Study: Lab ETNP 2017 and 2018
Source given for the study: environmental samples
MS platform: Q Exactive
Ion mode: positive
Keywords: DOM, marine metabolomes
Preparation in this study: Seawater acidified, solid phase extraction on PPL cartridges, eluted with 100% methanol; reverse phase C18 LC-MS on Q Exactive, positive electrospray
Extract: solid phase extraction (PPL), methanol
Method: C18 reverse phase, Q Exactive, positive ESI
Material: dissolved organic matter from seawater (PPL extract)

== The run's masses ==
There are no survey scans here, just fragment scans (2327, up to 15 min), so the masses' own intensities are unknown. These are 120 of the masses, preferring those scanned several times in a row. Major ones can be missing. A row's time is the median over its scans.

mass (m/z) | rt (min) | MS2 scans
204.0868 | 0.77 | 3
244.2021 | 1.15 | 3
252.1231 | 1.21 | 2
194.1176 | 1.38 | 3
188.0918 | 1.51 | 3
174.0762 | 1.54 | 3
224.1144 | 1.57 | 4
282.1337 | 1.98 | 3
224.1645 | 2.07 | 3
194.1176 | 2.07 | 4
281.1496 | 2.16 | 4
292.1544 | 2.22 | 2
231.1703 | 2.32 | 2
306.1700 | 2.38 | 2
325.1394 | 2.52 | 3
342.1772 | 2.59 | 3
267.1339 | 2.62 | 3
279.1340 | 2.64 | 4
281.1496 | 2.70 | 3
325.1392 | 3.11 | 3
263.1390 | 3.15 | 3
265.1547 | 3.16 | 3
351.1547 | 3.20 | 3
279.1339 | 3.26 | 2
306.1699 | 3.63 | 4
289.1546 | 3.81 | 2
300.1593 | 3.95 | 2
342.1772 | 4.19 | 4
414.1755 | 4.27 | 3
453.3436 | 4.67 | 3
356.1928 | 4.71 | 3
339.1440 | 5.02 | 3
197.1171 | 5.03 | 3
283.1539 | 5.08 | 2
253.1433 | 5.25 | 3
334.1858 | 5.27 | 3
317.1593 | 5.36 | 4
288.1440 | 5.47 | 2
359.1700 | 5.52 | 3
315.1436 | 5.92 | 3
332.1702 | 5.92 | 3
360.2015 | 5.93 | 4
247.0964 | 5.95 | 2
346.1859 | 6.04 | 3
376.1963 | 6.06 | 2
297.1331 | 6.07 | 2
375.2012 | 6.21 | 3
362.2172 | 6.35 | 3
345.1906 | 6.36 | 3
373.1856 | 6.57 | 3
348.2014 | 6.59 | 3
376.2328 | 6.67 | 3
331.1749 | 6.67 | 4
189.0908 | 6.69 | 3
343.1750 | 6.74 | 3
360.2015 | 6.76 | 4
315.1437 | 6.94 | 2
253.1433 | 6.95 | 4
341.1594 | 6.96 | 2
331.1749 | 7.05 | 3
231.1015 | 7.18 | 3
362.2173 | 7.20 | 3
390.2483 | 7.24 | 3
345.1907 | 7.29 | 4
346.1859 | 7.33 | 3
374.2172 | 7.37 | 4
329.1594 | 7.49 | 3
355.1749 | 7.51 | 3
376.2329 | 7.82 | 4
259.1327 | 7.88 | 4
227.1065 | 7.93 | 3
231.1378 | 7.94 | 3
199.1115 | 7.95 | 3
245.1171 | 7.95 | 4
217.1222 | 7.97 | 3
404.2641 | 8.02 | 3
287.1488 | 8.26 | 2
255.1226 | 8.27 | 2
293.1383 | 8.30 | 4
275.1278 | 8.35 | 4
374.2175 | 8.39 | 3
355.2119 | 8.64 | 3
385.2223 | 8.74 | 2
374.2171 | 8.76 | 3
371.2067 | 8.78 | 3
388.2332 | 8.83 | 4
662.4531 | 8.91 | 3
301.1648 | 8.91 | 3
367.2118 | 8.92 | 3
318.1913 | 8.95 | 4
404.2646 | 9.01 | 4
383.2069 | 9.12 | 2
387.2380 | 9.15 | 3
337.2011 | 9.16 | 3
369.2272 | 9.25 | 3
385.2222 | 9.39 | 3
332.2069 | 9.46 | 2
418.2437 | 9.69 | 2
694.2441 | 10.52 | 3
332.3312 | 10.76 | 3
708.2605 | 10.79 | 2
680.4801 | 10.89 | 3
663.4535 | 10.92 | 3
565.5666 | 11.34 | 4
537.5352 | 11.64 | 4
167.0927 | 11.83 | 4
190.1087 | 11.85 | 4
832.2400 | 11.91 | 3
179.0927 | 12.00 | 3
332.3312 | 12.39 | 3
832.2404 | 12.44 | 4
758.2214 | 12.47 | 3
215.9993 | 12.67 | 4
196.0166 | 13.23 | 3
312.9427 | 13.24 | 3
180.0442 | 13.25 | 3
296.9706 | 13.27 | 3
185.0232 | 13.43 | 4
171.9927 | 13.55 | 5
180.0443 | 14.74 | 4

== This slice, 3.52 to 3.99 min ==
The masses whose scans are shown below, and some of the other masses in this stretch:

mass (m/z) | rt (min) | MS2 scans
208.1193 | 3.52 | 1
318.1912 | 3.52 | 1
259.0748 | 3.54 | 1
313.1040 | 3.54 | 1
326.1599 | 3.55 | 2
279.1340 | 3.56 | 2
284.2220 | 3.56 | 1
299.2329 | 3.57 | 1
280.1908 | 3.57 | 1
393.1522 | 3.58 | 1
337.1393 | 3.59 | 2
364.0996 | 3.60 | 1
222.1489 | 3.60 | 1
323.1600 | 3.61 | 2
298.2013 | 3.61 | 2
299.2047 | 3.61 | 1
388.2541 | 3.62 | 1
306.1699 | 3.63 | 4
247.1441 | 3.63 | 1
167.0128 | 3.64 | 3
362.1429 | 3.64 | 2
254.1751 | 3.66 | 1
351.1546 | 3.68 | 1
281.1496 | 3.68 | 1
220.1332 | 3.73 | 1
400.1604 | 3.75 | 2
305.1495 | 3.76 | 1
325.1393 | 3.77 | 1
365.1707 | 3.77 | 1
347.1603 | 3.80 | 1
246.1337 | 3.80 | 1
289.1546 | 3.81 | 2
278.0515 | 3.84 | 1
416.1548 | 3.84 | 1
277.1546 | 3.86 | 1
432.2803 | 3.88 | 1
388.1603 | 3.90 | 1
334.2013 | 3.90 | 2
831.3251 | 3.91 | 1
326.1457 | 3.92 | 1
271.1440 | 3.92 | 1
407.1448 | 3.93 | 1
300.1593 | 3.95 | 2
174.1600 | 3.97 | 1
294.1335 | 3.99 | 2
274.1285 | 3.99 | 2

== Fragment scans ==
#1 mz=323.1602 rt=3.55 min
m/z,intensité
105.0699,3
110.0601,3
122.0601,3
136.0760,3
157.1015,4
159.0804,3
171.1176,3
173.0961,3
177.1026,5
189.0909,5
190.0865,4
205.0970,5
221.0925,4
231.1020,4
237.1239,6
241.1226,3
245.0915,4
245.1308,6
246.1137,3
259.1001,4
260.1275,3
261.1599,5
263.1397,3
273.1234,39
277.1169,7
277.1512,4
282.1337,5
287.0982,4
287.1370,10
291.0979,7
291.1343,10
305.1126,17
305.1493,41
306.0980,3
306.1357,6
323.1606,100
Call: Best ion formula, uncertain: C16H23N2O5+.
Assigned peaks: m/z 105.0699 C8H9+; m/z 110.0601 C6H8NO+; m/z 122.0601 C7H8NO+; m/z 136.0760 C8H10NO+; m/z 157.1015 C12H13+; m/z 159.0804 C11H11O+; m/z 171.1176 C13H15+; m/z 173.0961 C12H13O+; m/z 177.1026 C10H13N2O+; m/z 189.0909 C12H13O2+; m/z 190.0865 C11H12NO2+; m/z 205.0970 C11H13N2O2+; m/z 221.0925 C11H13N2O3+; m/z 231.1020 C14H15O3+ (loss of C2H8N2O2); m/z 237.1239 C12H17N2O3+ (loss of C4H6O2); m/z 245.0915 C13H13N2O3+; m/z 260.1275 C15H18NO3+ (loss of CH5NO2); m/z 261.1599 C15H21N2O2+ (loss of CH2O3); m/z 263.1397 C14H19N2O3+ (loss of C2H4O2); m/z 273.1234 C15H17N2O3+; m/z 282.1337 C14H20NO5+ (loss of C2H3N); m/z 291.1343 C15H19N2O4+ (loss of CH4O); m/z 305.1493 C16H21N2O4+ (loss of H2O); m/z 323.1606 C16H23N2O5+ (precursor)

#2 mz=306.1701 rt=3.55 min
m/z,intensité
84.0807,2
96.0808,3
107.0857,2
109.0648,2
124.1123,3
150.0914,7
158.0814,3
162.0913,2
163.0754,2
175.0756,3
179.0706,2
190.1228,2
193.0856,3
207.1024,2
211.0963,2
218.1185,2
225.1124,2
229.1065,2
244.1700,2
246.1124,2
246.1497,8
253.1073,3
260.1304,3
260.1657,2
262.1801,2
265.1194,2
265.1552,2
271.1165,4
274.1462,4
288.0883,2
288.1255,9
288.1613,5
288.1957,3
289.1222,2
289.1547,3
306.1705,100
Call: Best ion formula, uncertain: C17H24NO4+.
Assigned peaks: m/z 84.0807 C5H10N+; m/z 96.0808 C6H10N+; m/z 107.0857 C8H11+; m/z 109.0648 C7H9O+; m/z 124.1123 C8H14N+; m/z 150.0914 C9H12NO+; m/z 158.0814 C7H12NO3+; m/z 162.0913 C10H12NO+; m/z 163.0754 C10H11O2+; m/z 175.0756 C11H11O2+; m/z 179.0706 C10H11O3+; m/z 190.1228 C12H16NO+; m/z 193.0856 C11H13O3+; m/z 207.1024 C12H15O3+ (loss of C5H9NO); m/z 211.0963 C11H15O4+ (loss of C6H9N); m/z 218.1185 C13H16NO2+ (loss of C4H8O2); m/z 225.1124 C12H17O4+ (loss of C5H7N); m/z 244.1700 C16H22NO+ (loss of CH2O3); m/z 246.1124 C14H16NO3+ (loss of C3H8O); m/z 246.1497 C15H20NO2+ (loss of C2H4O2); m/z 262.1801 C16H24NO2+ (loss of CO2); m/z 306.1705 C17H24NO4+ (precursor)

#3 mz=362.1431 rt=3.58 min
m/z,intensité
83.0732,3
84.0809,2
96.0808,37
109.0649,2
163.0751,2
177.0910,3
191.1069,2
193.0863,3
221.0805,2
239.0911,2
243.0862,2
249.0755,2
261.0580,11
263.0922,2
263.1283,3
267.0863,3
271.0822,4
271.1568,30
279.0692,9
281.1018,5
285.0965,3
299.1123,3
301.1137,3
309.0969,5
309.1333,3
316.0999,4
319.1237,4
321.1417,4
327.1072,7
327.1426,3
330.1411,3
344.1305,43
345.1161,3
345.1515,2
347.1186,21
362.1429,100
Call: Neutral losses: H2O + NH3 to 327.1072. Low-mass fragments fit 96.0808 C6H10N+.

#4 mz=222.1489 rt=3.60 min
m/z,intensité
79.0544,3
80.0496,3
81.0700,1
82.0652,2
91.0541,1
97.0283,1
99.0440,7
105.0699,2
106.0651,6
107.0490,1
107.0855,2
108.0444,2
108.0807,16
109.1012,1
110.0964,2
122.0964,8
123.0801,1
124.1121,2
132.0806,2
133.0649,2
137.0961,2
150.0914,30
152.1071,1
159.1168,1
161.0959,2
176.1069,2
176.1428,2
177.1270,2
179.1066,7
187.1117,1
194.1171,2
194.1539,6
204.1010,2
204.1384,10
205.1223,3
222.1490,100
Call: The ion is C13H20NO2+.
Assigned peaks: m/z 79.0544 C6H7+; m/z 80.0496 C5H6N+; m/z 81.0700 C6H9+; m/z 82.0652 C5H8N+; m/z 91.0541 C7H7+; m/z 97.0283 C5H5O2+; m/z 99.0440 C5H7O2+; m/z 105.0699 C8H9+; m/z 106.0651 C7H8N+; m/z 107.0490 C7H7O+; m/z 107.0855 C8H11+; m/z 108.0444 C6H6NO+; m/z 108.0807 C7H10N+; m/z 109.1012 C8H13+; m/z 110.0964 C7H12N+; m/z 122.0964 C8H12N+; m/z 123.0801 C8H11O+ (loss of C5H9NO); m/z 124.1121 C8H14N+ (loss of C5H6O2); m/z 132.0806 C9H10N+ (loss of C4H10O2); m/z 133.0649 C9H9O+ (loss of C4H11NO); m/z 137.0961 C9H13O+ (loss of C4H7NO); m/z 150.0914 C9H12NO+ (loss of C4H8O); m/z 152.1071 C9H14NO+ (loss of C4H6O); m/z 159.1168 C12H15+ (loss of CH5NO2); m/z 161.0959 C11H13O+ (loss of C2H7NO); m/z 176.1069 C11H14NO+ (loss of C2H6O); m/z 176.1428 C12H18N+ (loss of CH2O2); m/z 177.1270 C12H17O+ (loss of CH3NO); m/z 179.1066 C11H15O2+ (loss of C2H5N); m/z 187.1117 C13H15O+ (loss of H2O + NH3); m/z 194.1171 C11H16NO2+ (loss of C2H4); m/z 194.1539 C12H20NO+ (loss of CO); m/z 204.1384 C13H18NO+ (loss of H2O); m/z 205.1223 C13H17O2+ (loss of NH3); m/z 222.1490 C13H20NO2+ (precursor)

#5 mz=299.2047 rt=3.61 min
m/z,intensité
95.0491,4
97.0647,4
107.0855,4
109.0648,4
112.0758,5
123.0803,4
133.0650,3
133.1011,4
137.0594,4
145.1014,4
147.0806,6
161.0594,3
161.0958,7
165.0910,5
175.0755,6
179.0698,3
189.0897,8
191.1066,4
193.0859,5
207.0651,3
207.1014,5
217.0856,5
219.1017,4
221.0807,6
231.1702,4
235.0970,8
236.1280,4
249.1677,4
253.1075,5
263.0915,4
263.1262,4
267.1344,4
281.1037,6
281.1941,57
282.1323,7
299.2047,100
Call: Best ion formula, uncertain: C16H28NO4+. The selected precursor is its M+1 isotope peak.

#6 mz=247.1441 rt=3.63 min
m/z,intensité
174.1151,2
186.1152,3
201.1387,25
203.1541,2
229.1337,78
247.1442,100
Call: The ion is C14H19N2O2+.
Assigned peaks: m/z 201.1387 C13H17N2+ (loss of CH2O2); m/z 229.1337 C14H17N2O+ (loss of H2O); m/z 247.1442 C14H19N2O2+ (precursor)

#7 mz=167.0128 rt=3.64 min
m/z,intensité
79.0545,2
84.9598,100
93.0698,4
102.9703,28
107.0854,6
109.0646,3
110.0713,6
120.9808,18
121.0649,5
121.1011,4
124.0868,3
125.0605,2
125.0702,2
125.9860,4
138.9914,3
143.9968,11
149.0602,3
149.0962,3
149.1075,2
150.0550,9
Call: Likely inorganic or metal-containing ion.

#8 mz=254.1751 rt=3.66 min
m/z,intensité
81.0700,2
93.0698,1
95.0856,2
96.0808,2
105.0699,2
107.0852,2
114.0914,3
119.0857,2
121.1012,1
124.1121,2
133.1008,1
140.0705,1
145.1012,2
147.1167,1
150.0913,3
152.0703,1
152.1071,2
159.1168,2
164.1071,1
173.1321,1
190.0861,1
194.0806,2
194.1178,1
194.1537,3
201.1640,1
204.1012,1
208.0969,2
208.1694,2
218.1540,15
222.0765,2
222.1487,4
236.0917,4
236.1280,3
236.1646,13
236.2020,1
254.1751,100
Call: The ion is C14H24NO3+.
Assigned peaks: m/z 81.0700 C6H9+; m/z 93.0698 C7H9+; m/z 95.0856 C7H11+; m/z 96.0808 C6H10N+; m/z 105.0699 C8H9+; m/z 107.0852 C8H11+; m/z 114.0914 C6H12NO+; m/z 119.0857 C9H11+; m/z 121.1012 C9H13+; m/z 124.1121 C8H14N+; m/z 133.1008 C10H13+; m/z 140.0705 C7H10NO2+; m/z 145.1012 C11H13+; m/z 147.1167 C11H15+; m/z 150.0913 C9H12NO+; m/z 152.0703 C8H10NO2+; m/z 152.1071 C9H14NO+; m/z 159.1168 C12H15+; m/z 164.1071 C10H14NO+ (loss of C4H10O2); m/z 173.1321 C13H17+; m/z 194.1178 C11H16NO2+ (loss of C3H8O); m/z 194.1537 C12H20NO+ (loss of C2H4O2); m/z 208.1694 C13H22NO+ (loss of CH2O2); m/z 218.1540 C14H20NO+ (loss of 2 H2O); m/z 222.1487 C13H20NO2+ (loss of CH4O); m/z 236.1646 C14H22NO2+ (loss of H2O); m/z 254.1751 C14H24NO3+ (precursor)

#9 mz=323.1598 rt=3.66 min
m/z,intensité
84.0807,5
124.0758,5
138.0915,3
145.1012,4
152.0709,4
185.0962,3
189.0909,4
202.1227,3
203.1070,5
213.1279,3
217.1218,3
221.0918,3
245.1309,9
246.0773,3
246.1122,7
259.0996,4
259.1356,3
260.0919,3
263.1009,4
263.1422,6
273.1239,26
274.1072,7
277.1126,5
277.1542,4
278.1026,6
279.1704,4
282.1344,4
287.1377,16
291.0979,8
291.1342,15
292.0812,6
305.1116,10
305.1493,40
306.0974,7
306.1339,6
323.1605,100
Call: The ion is C16H23N2O5+.
Assigned peaks: m/z 84.0807 C5H10N+; m/z 124.0758 C7H10NO+; m/z 138.0915 C8H12NO+; m/z 145.1012 C11H13+; m/z 152.0709 C8H10NO2+; m/z 185.0962 C13H13O+; m/z 189.0909 C12H13O2+; m/z 202.1227 C13H16NO+; m/z 203.1070 C13H15O2+; m/z 213.1279 C15H17O+; m/z 217.1218 C14H17O2+; m/z 221.0918 C11H13N2O3+; m/z 246.1122 C14H16NO3+ (loss of C2H7NO2); m/z 260.0919 C14H14NO4+; m/z 273.1239 C15H17N2O3+; m/z 274.1072 C15H16NO4+; m/z 277.1542 C15H21N2O3+ (loss of CH2O2); m/z 278.1026 C14H16NO5+ (loss of C2H7N); m/z 279.1704 C15H23N2O3+ (loss of CO2); m/z 282.1344 C14H20NO5+ (loss of C2H3N); m/z 291.1342 C15H19N2O4+ (loss of CH4O); m/z 305.1493 C16H21N2O4+ (loss of H2O); m/z 306.1339 C16H20NO5+ (loss of NH3); m/z 323.1605 C16H23N2O5+ (precursor)

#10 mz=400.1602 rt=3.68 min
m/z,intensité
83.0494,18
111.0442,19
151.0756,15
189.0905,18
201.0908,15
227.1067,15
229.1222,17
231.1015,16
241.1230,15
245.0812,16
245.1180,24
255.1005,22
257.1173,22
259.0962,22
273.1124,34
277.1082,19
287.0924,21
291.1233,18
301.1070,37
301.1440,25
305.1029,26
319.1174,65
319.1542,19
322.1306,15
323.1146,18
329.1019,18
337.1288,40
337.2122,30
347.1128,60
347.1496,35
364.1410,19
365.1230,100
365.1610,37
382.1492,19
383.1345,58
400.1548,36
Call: The ion is C18H26NO9+.
Assigned peaks: m/z 83.0494 C5H7O+; m/z 111.0442 C6H7O2+; m/z 151.0756 C9H11O2+; m/z 189.0905 C12H13O2+; m/z 201.0908 C13H13O2+; m/z 227.1067 C15H15O2+; m/z 229.1222 C15H17O2+; m/z 231.1015 C14H15O3+; m/z 241.1230 C16H17O2+; m/z 245.1180 C15H17O3+; m/z 257.1173 C16H17O3+; m/z 259.0962 C15H15O4+; m/z 273.1124 C16H17O4+; m/z 287.0924 C16H15O5+; m/z 291.1233 C16H19O5+; m/z 301.1070 C17H17O5+; m/z 305.1029 C16H17O6+; m/z 319.1174 C17H19O6+; m/z 329.1019 C18H17O6+; m/z 337.1288 C17H21O7+ (loss of CH5NO2); m/z 347.1128 C18H19O7+ (loss of 2 H2O + NH3); m/z 365.1230 C18H21O8+ (loss of H2O + NH3); m/z 382.1492 C18H24NO8+ (loss of H2O); m/z 383.1345 C18H23O9+ (loss of NH3)

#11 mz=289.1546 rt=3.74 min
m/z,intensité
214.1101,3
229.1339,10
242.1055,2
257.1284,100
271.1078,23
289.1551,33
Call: Tentatively COC(=O)c1ccc(C)cc1C1=NC(C)(C(C)C)C(=O)N1 (C16H20N2O3, [M+H]+).
Chance of each structure for C16H20N2O3 [M+H]+: COC(=O)c1ccc(C)cc1C1=NC(C)(C(C)C)C(=O)N1 0.62; Imazamethabenz methyl (meta), COC(=O)c1cc(C)ccc1C1=NC(C)(C(C)C)C(=O)N1 0.16; Rollipyrrole, C=CC1=C(C)C(=O)NC1(C=C1NC(=O)C(CC)=C1C)OC 0.06; CCC1=C(C)C(=O)NC1=Cc1[nH]c(C)c(C(=O)OC)c1C 0.04; none of these 0.12
Assigned peaks: m/z 229.1339 C14H17N2O+ (loss of C2H4O2); m/z 257.1284 C15H17N2O2+ (loss of CH4O); m/z 289.1551 C16H21N2O3+ (precursor)

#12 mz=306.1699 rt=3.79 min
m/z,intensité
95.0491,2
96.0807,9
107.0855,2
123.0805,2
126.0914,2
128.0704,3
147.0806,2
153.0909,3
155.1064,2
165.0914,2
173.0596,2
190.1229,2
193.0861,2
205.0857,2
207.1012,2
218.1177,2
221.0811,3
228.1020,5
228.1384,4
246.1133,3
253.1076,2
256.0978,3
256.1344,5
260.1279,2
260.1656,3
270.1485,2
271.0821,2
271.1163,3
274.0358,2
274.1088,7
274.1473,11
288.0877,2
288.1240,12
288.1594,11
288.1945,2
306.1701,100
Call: The ion is C17H24NO4+.
Assigned peaks: m/z 95.0491 C6H7O+; m/z 96.0807 C6H10N+; m/z 107.0855 C8H11+; m/z 123.0805 C8H11O+; m/z 126.0914 C7H12NO+; m/z 128.0704 C6H10NO2+; m/z 147.0806 C10H11O+; m/z 153.0909 C9H13O2+; m/z 155.1064 C9H15O2+; m/z 165.0914 C10H13O2+; m/z 173.0596 C11H9O2+; m/z 190.1229 C12H16NO+; m/z 193.0861 C11H13O3+; m/z 205.0857 C12H13O3+; m/z 207.1012 C12H15O3+ (loss of C5H9NO); m/z 218.1177 C13H16NO2+ (loss of C4H8O2); m/z 221.0811 C12H13O4+ (loss of C5H11N); m/z 228.1020 C14H14NO2+; m/z 228.1384 C15H18NO+ (loss of C2H6O3); m/z 246.1133 C14H16NO3+ (loss of C3H8O); m/z 260.1279 C15H18NO3+ (loss of C2H6O); m/z 270.1485 C17H20NO2+ (loss of 2 H2O); m/z 288.1594 C17H22NO3+ (loss of H2O); m/z 306.1701 C17H24NO4+ (precursor)

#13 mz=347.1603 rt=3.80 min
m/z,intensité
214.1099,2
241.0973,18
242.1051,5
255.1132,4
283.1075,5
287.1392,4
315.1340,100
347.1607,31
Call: The ion is C18H23N2O5+.
Assigned peaks: m/z 241.0973 C14H13N2O2+; m/z 255.1132 C15H15N2O2+ (loss of C3H8O3); m/z 283.1075 C16H15N2O3+; m/z 287.1392 C16H19N2O3+ (loss of C2H4O2); m/z 315.1340 C17H19N2O4+ (loss of CH4O); m/z 347.1607 C18H23N2O5+ (precursor)

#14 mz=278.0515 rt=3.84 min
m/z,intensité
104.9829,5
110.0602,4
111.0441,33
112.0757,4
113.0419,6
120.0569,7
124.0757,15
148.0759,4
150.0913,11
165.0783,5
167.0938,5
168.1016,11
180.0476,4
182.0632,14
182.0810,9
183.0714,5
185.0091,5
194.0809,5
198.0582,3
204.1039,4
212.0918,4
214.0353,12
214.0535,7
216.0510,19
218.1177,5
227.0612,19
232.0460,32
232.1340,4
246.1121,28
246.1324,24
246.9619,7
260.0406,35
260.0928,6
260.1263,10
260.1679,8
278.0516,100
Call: Neutral losses: H2O to 260.0406, CH2O2 to 232.0460, CH2O2 + H2O to 214.0353. Tentative formulas, best first: C10H16NO4S2+ 0.79. Top candidate: [M+H]+ of C10H15NO4S2. If C10H16NO4S2+: peaks explained: 260.0406 C10H14NO3S2+, 232.0460 C9H14NO2S2+, 216.0510 C9H14NOS2+, 214.0535 C9H12NO3S+, 214.0353 C9H12NOS2+, 212.0918 C10H14NO4+, 198.0582 C9H12NO2S+, 194.0809 C10H12NO3+, 185.0091 C8H9OS2+, 182.0810 C9H12NO3+, 182.0632 C9H12NOS+, 180.0476 C9H10NOS+, 168.1016 C9H14NO2+, 150.0913 C9H12NO+, 148.0759 C9H10NO+, 124.0757 C7H10NO+, 113.0419 C6H9S+, 112.0757 C6H10NO+, 111.0441 C6H7O2+, 110.0602 C6H8NO+, 104.9829 C3H5S2+.

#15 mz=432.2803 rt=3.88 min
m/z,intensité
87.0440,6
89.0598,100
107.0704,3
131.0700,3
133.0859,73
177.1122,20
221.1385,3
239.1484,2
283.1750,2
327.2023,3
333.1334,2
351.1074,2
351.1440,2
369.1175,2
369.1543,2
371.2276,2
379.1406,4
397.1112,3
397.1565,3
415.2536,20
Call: [M+NH4]+ of C18H38O10, probably Nonaethylene glycol, OCCOCCOCCOCCOCCOCCOCCOCCOCCO. Class: Organooxygen compounds.
Chance of each structure for C18H38O10 [M+NH4]+: Nonaethylene glycol, OCCOCCOCCOCCOCCOCCOCCOCCOCCO 0.86; none of these 0.14
Assigned peaks: m/z 87.0440 C4H7O2+; m/z 89.0598 C4H9O2+ (*CCOCCO); m/z 133.0859 C6H13O3+ (*CCOCCOCCO); m/z 177.1122 C8H17O4+ (*CCOCCOCCOCCO); m/z 415.2536 C18H39O10+ (loss of NH3)

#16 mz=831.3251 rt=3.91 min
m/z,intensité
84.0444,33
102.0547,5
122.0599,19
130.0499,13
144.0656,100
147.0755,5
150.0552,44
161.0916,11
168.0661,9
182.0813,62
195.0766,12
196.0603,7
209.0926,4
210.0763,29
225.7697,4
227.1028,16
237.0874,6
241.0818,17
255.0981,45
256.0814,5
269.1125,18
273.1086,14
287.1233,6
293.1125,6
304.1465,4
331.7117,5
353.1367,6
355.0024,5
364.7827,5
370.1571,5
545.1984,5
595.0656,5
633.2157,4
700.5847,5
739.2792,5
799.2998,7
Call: Best ion formula, uncertain: C34H51N6O18+.
Assigned peaks: m/z 84.0444 C4H6NO+; m/z 102.0547 C4H8NO2+; m/z 122.0599 C7H8NO+; m/z 130.0499 C5H8NO3+; m/z 144.0656 C6H10NO3+; m/z 147.0755 C5H11N2O3+; m/z 150.0552 C8H8NO2+; m/z 161.0916 C6H13N2O3+; m/z 168.0661 C8H10NO3+; m/z 182.0813 C9H12NO3+; m/z 195.0766 C9H11N2O3+; m/z 196.0603 C9H10NO4+; m/z 209.0926 C10H13N2O3+; m/z 210.0763 C10H12NO4+; m/z 227.1028 C10H15N2O4+; m/z 241.0818 C10H13N2O5+; m/z 256.0814 C11H14NO6+; m/z 269.1125 C12H17N2O5+; m/z 287.1233 C12H19N2O6+; m/z 293.1125 C14H17N2O5+; m/z 304.1465 C7H22N5O8+; m/z 370.1571 C11H24N5O9+; m/z 633.2157 C26H37N2O16+; m/z 739.2792 C31H43N6O15+ (loss of C3H8O3); m/z 799.2998 C33H47N6O17+ (loss of CH4O)

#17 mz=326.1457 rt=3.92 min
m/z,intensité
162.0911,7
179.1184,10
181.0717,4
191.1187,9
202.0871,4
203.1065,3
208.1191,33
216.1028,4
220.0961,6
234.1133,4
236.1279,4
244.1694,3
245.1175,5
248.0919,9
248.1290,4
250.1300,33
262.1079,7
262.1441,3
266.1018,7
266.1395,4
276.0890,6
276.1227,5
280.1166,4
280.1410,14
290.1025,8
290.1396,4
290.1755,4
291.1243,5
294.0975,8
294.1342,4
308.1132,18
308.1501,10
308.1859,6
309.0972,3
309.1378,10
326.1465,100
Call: Neutral losses: CH2O2 to 280.1410. Low-mass fragments fit 162.0911 C10H12NO+.

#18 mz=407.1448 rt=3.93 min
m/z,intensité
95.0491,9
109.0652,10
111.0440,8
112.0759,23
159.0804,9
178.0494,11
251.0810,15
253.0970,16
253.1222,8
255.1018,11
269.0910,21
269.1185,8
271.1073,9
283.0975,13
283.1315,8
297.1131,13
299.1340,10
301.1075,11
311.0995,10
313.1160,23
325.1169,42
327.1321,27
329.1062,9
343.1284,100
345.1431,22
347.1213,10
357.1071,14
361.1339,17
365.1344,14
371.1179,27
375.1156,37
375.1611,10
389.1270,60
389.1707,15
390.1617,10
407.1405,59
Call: Neutral losses: C2H2O to 365.1344, CH2O2 + H2O to 343.1284. Low-mass fragments fit 112.0759 C6H10NO+, 111.0440 C6H7O2+, 109.0652 C7H9O+, 95.0491 C6H7O+.

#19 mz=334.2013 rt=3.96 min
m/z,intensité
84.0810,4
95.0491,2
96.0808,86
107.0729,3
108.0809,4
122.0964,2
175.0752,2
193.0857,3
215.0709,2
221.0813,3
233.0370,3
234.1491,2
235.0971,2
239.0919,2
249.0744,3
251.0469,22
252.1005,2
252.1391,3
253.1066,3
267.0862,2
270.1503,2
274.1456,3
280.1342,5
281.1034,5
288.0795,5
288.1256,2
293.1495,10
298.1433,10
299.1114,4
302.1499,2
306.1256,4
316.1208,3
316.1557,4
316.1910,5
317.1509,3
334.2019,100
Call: The ion is C19H28NO4+. This scan alone may not settle the call.
Assigned peaks: m/z 84.0810 C5H10N+; m/z 96.0808 C6H10N+; m/z 108.0809 C7H10N+; m/z 316.1910 C19H26NO3+ (loss of H2O); m/z 334.2019 C19H28NO4+ (precursor)

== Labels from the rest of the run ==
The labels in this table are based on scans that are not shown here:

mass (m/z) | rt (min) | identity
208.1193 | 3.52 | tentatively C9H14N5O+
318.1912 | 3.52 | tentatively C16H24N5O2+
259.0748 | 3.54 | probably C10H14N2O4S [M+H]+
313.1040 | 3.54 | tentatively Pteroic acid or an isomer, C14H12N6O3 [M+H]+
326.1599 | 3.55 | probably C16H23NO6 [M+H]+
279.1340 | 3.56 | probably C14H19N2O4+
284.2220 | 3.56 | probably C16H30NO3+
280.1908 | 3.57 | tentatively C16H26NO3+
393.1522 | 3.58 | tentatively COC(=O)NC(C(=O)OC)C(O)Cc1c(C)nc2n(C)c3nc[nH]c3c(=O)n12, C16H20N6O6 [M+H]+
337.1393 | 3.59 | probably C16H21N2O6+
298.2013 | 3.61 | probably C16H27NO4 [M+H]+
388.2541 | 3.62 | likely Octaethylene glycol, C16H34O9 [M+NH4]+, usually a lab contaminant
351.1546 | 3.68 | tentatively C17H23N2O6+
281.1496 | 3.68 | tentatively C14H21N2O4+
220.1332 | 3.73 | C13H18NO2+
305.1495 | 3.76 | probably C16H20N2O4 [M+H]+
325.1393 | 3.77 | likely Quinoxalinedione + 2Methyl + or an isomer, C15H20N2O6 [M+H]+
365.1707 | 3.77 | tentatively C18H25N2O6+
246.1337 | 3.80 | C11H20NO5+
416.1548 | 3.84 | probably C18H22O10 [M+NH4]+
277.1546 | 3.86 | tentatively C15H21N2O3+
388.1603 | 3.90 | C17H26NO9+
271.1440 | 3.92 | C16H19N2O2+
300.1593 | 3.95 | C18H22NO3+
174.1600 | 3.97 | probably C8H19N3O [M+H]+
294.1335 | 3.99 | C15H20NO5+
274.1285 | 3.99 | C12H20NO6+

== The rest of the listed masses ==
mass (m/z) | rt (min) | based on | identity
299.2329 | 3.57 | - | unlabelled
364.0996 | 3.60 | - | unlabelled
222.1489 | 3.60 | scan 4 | C13H20NO2+
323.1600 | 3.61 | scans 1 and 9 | tentatively C16H23N2O5+
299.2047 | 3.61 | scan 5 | perhaps an isotope peak of C16H28NO4+
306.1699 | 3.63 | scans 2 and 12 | tentatively C17H24NO4+
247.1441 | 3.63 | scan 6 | C14H19N2O2+
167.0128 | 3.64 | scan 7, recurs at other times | probably an inorganic or metal-containing ion (perhaps background, or a peak's tail)
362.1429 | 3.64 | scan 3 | unlabelled
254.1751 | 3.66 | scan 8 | C14H24NO3+
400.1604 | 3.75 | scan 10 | C18H26NO9+
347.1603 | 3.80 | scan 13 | C18H23N2O5+
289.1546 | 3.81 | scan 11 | tentatively COC(=O)c1ccc(C)cc1C1=NC(C)(C(C)C)C(=O)N1, C16H20N2O3 [M+H]+
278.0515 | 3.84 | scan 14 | unlabelled
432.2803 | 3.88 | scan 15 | likely Nonaethylene glycol, C18H38O10 [M+NH4]+, usually a lab contaminant
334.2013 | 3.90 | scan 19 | probably C19H28NO4+
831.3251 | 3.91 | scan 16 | tentatively C34H51N6O18+
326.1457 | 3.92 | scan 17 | unlabelled
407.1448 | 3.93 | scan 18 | unlabelled